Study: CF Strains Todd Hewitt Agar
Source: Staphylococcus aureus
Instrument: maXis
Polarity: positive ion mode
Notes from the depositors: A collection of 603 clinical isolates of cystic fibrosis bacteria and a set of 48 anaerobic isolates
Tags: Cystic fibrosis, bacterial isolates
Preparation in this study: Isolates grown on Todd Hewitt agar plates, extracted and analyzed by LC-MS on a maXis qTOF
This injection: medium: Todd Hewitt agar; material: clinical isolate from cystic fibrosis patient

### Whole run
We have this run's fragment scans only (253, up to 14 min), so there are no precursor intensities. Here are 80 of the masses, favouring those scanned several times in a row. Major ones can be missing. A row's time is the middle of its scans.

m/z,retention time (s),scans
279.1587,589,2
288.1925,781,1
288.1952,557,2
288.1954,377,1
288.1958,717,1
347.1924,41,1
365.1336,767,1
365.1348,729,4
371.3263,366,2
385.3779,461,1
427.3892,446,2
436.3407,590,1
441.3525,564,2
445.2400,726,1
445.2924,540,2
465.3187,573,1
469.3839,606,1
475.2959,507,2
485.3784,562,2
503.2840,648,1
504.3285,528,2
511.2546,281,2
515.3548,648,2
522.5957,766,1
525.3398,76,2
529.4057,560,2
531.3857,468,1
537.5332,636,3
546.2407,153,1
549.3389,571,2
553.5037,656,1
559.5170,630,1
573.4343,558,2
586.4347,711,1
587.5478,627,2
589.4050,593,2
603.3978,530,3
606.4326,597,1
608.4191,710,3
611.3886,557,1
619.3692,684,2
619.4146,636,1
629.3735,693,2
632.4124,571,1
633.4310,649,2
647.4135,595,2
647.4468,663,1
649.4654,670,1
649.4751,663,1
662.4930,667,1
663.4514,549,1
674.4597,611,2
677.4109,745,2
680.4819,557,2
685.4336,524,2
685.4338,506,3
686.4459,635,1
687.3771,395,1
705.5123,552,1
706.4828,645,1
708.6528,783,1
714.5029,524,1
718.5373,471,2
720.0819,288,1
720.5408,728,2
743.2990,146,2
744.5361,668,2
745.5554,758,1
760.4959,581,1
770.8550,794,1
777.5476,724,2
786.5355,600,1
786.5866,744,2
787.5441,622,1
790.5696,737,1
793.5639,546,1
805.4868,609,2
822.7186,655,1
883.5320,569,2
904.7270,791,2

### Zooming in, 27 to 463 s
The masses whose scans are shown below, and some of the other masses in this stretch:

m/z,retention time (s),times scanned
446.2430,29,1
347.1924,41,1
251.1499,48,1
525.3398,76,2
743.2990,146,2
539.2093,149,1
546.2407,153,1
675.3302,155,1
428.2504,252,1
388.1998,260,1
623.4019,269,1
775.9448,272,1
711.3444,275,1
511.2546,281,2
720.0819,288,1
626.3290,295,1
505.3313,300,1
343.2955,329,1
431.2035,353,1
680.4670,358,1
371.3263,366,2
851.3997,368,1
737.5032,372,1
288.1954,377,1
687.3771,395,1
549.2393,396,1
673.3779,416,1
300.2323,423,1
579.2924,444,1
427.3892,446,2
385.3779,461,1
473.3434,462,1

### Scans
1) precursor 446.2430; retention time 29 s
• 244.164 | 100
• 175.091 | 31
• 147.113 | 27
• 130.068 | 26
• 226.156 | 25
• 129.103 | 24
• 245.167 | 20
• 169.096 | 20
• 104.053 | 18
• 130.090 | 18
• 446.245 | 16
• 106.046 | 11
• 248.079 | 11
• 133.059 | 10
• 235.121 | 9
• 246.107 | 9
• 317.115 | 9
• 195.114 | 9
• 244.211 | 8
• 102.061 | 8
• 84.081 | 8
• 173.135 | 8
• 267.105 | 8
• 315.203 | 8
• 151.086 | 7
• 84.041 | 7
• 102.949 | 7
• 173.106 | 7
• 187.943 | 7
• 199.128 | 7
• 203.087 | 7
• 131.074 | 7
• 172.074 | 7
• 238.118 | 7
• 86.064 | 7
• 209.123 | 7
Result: Best ion formula, uncertain: C19H36N5O5S+.
Peak assignments: m/z 84.081 C5H10N+; m/z 104.053 C4H10NS+; m/z 129.103 C6H13N2O+; m/z 130.068 C6H12NS+; m/z 147.113 C6H15N2O2+; m/z 151.086 C8H11N2O+; m/z 169.096 C8H13N2O2+; m/z 172.074 C11H10NO+; m/z 173.106 C11H13N2+; m/z 173.135 C10H21S+; m/z 175.091 C7H15N2OS+; m/z 203.087 C13H15S+; m/z 209.123 C6H17N4O4+; m/z 238.118 C11H16N3O3+; m/z 244.164 C11H22N3O3+; m/z 244.211 C11H26N5O+; m/z 246.107 C9H16N3O5+; m/z 248.079 C7H14N5O3S+; m/z 267.105 C14H19O3S+; m/z 315.203 C14H27N4O4+; m/z 317.115 C13H21N2O5S+; m/z 446.245 C19H36N5O5S+ precursor

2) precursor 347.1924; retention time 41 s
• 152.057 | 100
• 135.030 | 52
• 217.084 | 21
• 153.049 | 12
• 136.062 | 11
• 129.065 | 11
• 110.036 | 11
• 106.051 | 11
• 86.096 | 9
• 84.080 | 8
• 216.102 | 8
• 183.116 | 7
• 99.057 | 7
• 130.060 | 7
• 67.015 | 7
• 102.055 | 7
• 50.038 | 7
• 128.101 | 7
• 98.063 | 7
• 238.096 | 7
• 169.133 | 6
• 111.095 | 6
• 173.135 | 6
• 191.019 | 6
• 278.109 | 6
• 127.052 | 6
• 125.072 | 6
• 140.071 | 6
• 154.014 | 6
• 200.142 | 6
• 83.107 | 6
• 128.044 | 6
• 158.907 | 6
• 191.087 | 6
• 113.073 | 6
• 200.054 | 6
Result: Best ion formula, uncertain: C14H27N4O6+. This spectrum alone may not be enough to confirm it.
Peak assignments: m/z 84.080 C5H10N+; m/z 86.096 C5H12N+; m/z 102.055 C4H8NO2+; m/z 106.051 C3H8NO3+; m/z 128.044 C4H6N3O2+; m/z 129.065 C5H9N2O2+; m/z 130.060 C4H8N3O2+; m/z 140.071 C7H10NO2+; m/z 153.049 C3H9N2O5+; m/z 154.014 C6H4NO4+; m/z 169.133 C9H17N2O+; m/z 200.054 C8H10NO5+; m/z 216.102 C13H14NO2+

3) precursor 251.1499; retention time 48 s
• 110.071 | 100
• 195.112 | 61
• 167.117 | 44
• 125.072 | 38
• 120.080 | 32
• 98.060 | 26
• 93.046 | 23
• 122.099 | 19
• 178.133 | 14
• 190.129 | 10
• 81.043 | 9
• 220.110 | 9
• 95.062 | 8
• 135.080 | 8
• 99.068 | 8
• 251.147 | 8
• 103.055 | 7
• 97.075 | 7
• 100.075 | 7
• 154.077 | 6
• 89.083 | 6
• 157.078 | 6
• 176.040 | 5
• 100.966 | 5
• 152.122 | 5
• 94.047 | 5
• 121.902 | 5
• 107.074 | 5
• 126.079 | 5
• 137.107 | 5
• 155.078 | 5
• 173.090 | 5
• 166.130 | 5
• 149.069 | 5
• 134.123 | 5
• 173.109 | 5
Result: Best ion formula, uncertain: C12H19N4O2+.
Chance of each structure for C12H18N4O2 [M+H]+: Cyclo(histidyl-leucyl), CC(C)CC1NC(=O)C(Cc2cnc[nH]2)NC1=O (0.44); other (0.56)
Peak assignments: m/z 81.043 C4H5N2+; m/z 97.075 C5H9N2+; m/z 98.060 C5H8NO+; m/z 100.075 C5H10NO+; m/z 103.055 C8H7+; m/z 110.071 C5H8N3+; m/z 120.080 C8H10N+; m/z 135.080 C9H11O+; m/z 137.107 C8H13N2+; m/z 149.069 C8H9N2O+; m/z 167.117 C9H15N2O+ (C3H4N2O lost); m/z 178.133 C10H16N3+ (C2H3NO2 lost); m/z 195.112 C10H15N2O2+ (C2H4N2 lost); m/z 251.147 C12H19N4O2+ precursor

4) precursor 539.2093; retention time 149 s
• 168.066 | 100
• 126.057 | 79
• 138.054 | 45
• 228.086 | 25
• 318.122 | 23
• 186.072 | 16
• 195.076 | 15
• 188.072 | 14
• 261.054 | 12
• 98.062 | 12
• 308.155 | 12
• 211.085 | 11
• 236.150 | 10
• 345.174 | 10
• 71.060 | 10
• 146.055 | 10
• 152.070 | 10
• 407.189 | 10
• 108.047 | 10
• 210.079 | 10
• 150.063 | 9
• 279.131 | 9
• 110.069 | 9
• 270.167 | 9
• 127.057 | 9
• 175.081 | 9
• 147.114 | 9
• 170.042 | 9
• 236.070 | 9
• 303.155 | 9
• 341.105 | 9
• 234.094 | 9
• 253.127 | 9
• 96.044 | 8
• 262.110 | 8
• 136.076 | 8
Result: C21H35N2O14+; most likely C21H34N2O14 as [M+H]+. No structure assigned. Class: Organooxygen compounds.
Peak assignments: m/z 71.060 C3H7N2+; m/z 96.044 C5H6NO+; m/z 136.076 C8H10NO+; m/z 138.054 C7H8NO2+; m/z 147.114 C6H15N2O2+; m/z 152.070 C8H10NO2+; m/z 168.066 C8H10NO3+; m/z 188.072 C11H10NO2+; m/z 195.076 C9H11N2O3+; m/z 211.085 C13H11N2O+; m/z 228.086 C10H14NO5+; m/z 236.070 C15H10NO2+; m/z 236.150 C10H22NO5+; m/z 253.127 C10H21O7+; m/z 270.167 C14H24NO4+; m/z 279.131 C14H19N2O4+; m/z 303.155 C13H23N2O6+; m/z 341.105 C12H21O11+; m/z 345.174 C13H29O10+; m/z 407.189 C18H31O10+

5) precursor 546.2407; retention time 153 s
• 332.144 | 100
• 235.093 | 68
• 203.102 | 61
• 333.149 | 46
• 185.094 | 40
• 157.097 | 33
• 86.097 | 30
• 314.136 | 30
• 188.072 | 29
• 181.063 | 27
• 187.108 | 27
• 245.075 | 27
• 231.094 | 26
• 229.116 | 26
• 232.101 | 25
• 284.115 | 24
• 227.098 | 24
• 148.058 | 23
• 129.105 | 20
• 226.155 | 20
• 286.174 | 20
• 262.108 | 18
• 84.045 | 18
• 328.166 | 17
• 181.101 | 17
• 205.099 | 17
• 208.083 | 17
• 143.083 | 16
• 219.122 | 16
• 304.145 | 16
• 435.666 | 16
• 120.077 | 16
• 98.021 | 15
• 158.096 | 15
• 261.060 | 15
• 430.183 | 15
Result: C22H36N5O11+; most likely C22H35N5O11 as [M+H]+. No structure assigned. Class: Polypeptides. This scan alone may not settle the call.
Chance of each structure for C22H35N5O11 [M+H]+: CC(C)C(NC(=O)C(N)CC(=O)O)C(=O)N1CCCC1C(=O)NC(CO)C(=O)NC(CCC(=O)O)C(=O)O (in silico) (0.19); other (0.81)
Peak assignments: m/z 84.045 C4H6NO+; m/z 86.097 C5H12N+; m/z 120.077 C3H10N3O2+; m/z 157.097 C7H13N2O2+; m/z 158.096 C11H12N+; m/z 181.101 C14H13+; m/z 187.108 C8H15N2O3+; m/z 203.102 C8H15N2O4+; m/z 205.099 C16H13+; m/z 208.083 C8H10N5O2+; m/z 226.155 C11H20N3O2+; m/z 227.098 C5H15N4O6+; m/z 231.094 C4H15N4O7+; m/z 235.093 C8H15N2O6+; m/z 245.075 C9H13N2O6+; m/z 286.174 C13H24N3O4+; m/z 332.144 C13H22N3O7+

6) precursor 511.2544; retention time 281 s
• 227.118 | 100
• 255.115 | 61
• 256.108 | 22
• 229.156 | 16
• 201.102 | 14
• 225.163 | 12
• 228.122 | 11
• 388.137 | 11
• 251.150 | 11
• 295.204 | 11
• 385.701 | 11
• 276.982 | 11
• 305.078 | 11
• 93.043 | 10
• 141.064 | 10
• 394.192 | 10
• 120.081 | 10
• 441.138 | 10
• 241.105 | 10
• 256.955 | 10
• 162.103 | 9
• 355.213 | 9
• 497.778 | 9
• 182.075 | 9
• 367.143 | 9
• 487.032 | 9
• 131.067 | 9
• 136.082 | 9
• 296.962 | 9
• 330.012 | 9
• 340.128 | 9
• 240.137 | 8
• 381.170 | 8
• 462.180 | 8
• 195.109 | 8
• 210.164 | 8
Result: C27H35N4O6+; most likely C27H34N4O6 as [M+H]+. No structure assigned. This scan alone may not settle the call.
Peak assignments: m/z 93.043 C5H5N2+; m/z 120.081 C8H10N+; m/z 141.064 C6H9N2O2+; m/z 162.103 C9H12N3+; m/z 182.075 C4H12N3O5+; m/z 195.109 C5H15N4O4+; m/z 201.102 C12H13N2O+; m/z 225.163 C17H21+; m/z 227.118 C14H15N2O+; m/z 229.156 C11H21N2O3+; m/z 240.137 C16H18NO+; m/z 241.105 C12H17O5+; m/z 255.115 C20H15+; m/z 256.108 C14H14N3O2+; m/z 295.204 C21H27O+; m/z 340.128 C18H18N3O4+; m/z 367.143 C24H19N2O2+; m/z 394.192 C26H24N3O+

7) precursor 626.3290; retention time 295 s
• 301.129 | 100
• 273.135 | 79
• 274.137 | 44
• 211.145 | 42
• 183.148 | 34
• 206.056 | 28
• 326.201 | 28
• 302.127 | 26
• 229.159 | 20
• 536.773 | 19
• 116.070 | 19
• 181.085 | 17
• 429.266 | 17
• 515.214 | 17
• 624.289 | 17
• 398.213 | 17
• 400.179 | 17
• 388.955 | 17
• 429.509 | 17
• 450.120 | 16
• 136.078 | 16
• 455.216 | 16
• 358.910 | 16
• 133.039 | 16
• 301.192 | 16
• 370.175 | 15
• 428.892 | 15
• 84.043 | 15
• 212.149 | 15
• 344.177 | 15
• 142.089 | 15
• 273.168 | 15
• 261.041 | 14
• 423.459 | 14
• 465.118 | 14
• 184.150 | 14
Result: C31H44N7O7+; most likely C31H43N7O7 as [M+H]+. No structure assigned. This scan alone may not settle the call.
Peak assignments: m/z 84.043 C4H6NO+; m/z 116.070 C5H10NO2+; m/z 133.039 C7H5N2O+; m/z 181.085 C10H13O3+; m/z 183.148 C10H19N2O+; m/z 206.056 C9H8N3O3+; m/z 229.159 C16H21O+; m/z 273.135 C14H17N4O2+; m/z 302.127 C19H16N3O+; m/z 326.201 C11H28N5O6+; m/z 344.177 C22H22N3O+; m/z 370.175 C20H24N3O4+; m/z 400.179 C16H26N5O7+

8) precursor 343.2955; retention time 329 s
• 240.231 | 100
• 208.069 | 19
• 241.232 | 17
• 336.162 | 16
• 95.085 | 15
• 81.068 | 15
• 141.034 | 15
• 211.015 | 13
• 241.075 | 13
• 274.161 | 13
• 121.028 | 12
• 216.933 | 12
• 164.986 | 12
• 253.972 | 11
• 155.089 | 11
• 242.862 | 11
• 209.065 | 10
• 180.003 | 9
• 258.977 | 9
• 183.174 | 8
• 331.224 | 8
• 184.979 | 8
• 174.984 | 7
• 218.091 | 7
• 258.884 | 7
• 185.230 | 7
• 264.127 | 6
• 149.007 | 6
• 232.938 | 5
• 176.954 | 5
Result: The ion is C19H39N2O3+. Some main peaks are unassigned, so the spectrum may be mixed.

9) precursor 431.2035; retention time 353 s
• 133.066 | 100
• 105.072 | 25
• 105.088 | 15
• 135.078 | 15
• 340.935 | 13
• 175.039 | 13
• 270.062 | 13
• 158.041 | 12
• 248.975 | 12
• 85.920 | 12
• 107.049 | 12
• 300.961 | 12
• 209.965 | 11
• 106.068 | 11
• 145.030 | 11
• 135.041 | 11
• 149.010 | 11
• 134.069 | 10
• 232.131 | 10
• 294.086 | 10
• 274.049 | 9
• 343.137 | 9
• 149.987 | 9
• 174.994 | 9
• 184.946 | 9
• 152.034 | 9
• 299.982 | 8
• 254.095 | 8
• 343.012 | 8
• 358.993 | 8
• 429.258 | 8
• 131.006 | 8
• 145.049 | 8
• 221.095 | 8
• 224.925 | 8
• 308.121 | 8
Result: Best ion formula, uncertain: C24H31O7+. This scan alone may not settle the call. Some main peaks are unassigned, so the spectrum may be mixed.

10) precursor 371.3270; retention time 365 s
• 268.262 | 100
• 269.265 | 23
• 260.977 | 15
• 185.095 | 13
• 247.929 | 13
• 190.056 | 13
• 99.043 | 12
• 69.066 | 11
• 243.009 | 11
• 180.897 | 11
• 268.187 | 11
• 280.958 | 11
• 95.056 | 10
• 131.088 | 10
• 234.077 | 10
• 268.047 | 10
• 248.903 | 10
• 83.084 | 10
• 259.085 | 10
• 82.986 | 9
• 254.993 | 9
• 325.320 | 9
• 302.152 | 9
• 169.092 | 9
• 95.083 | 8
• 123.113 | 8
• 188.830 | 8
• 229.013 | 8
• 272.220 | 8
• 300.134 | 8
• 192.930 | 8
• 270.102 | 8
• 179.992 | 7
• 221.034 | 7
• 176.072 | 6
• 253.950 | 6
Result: Best ion formula, uncertain: C21H43N2O3+.

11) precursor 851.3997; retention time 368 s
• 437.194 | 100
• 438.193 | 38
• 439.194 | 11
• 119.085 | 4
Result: Best ion formula, uncertain: C48H60NaO12+. This scan alone may not settle the call.

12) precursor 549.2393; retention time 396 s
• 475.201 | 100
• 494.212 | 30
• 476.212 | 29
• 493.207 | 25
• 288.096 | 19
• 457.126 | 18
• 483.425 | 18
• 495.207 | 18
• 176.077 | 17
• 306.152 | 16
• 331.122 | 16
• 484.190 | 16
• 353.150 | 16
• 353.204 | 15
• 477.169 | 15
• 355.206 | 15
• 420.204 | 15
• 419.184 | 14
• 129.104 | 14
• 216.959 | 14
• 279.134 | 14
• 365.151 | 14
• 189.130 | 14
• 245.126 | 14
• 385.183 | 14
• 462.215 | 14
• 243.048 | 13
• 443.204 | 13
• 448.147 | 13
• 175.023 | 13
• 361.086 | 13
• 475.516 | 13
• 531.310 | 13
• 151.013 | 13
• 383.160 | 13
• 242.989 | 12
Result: Losses from the precursor: 3 H2O to 495.207.

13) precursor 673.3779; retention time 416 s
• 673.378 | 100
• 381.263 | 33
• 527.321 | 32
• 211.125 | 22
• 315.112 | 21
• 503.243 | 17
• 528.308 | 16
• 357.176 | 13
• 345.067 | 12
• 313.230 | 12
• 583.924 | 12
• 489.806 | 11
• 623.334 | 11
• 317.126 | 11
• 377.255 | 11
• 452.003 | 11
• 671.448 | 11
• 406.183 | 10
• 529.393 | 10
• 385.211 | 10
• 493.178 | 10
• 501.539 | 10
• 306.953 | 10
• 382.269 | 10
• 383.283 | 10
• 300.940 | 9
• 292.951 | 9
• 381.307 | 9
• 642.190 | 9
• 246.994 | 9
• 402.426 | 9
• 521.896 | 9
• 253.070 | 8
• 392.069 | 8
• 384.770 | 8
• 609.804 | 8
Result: Best ion formula, uncertain: C32H58NaO13+.

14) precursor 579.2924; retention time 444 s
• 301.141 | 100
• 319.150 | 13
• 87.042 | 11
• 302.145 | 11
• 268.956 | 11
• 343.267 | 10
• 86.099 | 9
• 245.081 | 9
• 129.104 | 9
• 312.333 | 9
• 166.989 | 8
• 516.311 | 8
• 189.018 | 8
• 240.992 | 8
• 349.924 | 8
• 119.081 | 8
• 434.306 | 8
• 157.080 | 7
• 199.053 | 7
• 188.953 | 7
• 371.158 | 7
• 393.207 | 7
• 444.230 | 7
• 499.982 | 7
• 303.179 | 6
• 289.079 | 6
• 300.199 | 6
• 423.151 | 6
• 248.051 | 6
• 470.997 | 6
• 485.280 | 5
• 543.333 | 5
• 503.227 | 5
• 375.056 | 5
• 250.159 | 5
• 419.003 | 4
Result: Best ion formula, uncertain: C32H44NaO8+.
Peak assignments: m/z 245.081 C14H13O4+; m/z 371.158 C23H24NaO3+; m/z 393.207 C25H29O4+

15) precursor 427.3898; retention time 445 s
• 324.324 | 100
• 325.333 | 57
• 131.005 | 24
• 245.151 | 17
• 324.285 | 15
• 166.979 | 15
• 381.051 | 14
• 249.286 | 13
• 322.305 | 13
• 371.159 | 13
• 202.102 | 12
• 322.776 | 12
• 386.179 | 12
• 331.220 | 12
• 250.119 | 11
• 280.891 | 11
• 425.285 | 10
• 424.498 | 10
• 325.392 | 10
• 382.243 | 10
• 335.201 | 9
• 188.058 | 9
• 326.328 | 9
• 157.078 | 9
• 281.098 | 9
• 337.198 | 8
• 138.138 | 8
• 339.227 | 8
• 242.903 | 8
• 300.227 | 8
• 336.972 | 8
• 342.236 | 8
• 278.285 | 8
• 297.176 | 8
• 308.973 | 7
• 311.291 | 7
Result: Best ion formula, uncertain: C25H51N2O3+. Some main peaks are unassigned, so the spectrum may be mixed.

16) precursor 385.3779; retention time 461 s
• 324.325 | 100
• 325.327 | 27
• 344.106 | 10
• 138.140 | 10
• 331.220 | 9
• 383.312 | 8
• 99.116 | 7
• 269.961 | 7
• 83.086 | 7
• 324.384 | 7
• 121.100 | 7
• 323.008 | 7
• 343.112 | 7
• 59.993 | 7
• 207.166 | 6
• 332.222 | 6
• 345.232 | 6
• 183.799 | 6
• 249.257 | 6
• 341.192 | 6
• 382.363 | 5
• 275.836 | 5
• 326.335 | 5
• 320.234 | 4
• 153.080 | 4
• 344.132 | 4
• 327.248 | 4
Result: Best ion formula, uncertain: C23H49N2O2+. This scan alone may not settle the call.
Peak assignments: m/z 83.086 C6H11+; m/z 99.116 C7H15+; m/z 121.100 C9H13+; m/z 324.325 C21H42NO+ (C2H7NO lost)

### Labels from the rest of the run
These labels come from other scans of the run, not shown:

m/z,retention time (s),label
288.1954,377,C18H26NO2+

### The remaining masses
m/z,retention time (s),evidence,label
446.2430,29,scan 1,tentatively C19H36N5O5S+
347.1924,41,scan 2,tentatively C14H27N4O6+
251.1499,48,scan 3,tentatively C12H19N4O2+
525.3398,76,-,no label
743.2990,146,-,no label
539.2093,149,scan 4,probably C21H34N2O14 [M+H]+
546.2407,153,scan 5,probably C22H35N5O11 [M+H]+
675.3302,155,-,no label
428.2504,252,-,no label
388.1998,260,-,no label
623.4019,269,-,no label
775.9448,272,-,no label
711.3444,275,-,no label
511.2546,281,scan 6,probably C27H34N4O6 [M+H]+
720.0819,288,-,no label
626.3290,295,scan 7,probably C31H43N7O7 [M+H]+
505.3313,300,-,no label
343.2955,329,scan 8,probably C19H39N2O3+ (the spectrum may be mixed)
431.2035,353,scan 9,tentatively C24H31O7+ (the spectrum may be mixed)
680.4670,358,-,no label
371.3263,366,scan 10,tentatively C21H43N2O3+
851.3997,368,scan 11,tentatively C48H60NaO12+
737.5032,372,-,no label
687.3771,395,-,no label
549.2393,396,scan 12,no label
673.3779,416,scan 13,tentatively C32H58NaO13+
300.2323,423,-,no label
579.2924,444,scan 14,tentatively C32H44NaO8+
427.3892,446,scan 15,tentatively C25H51N2O3+ (the spectrum may be mixed)
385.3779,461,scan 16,tentatively C23H49N2O2+
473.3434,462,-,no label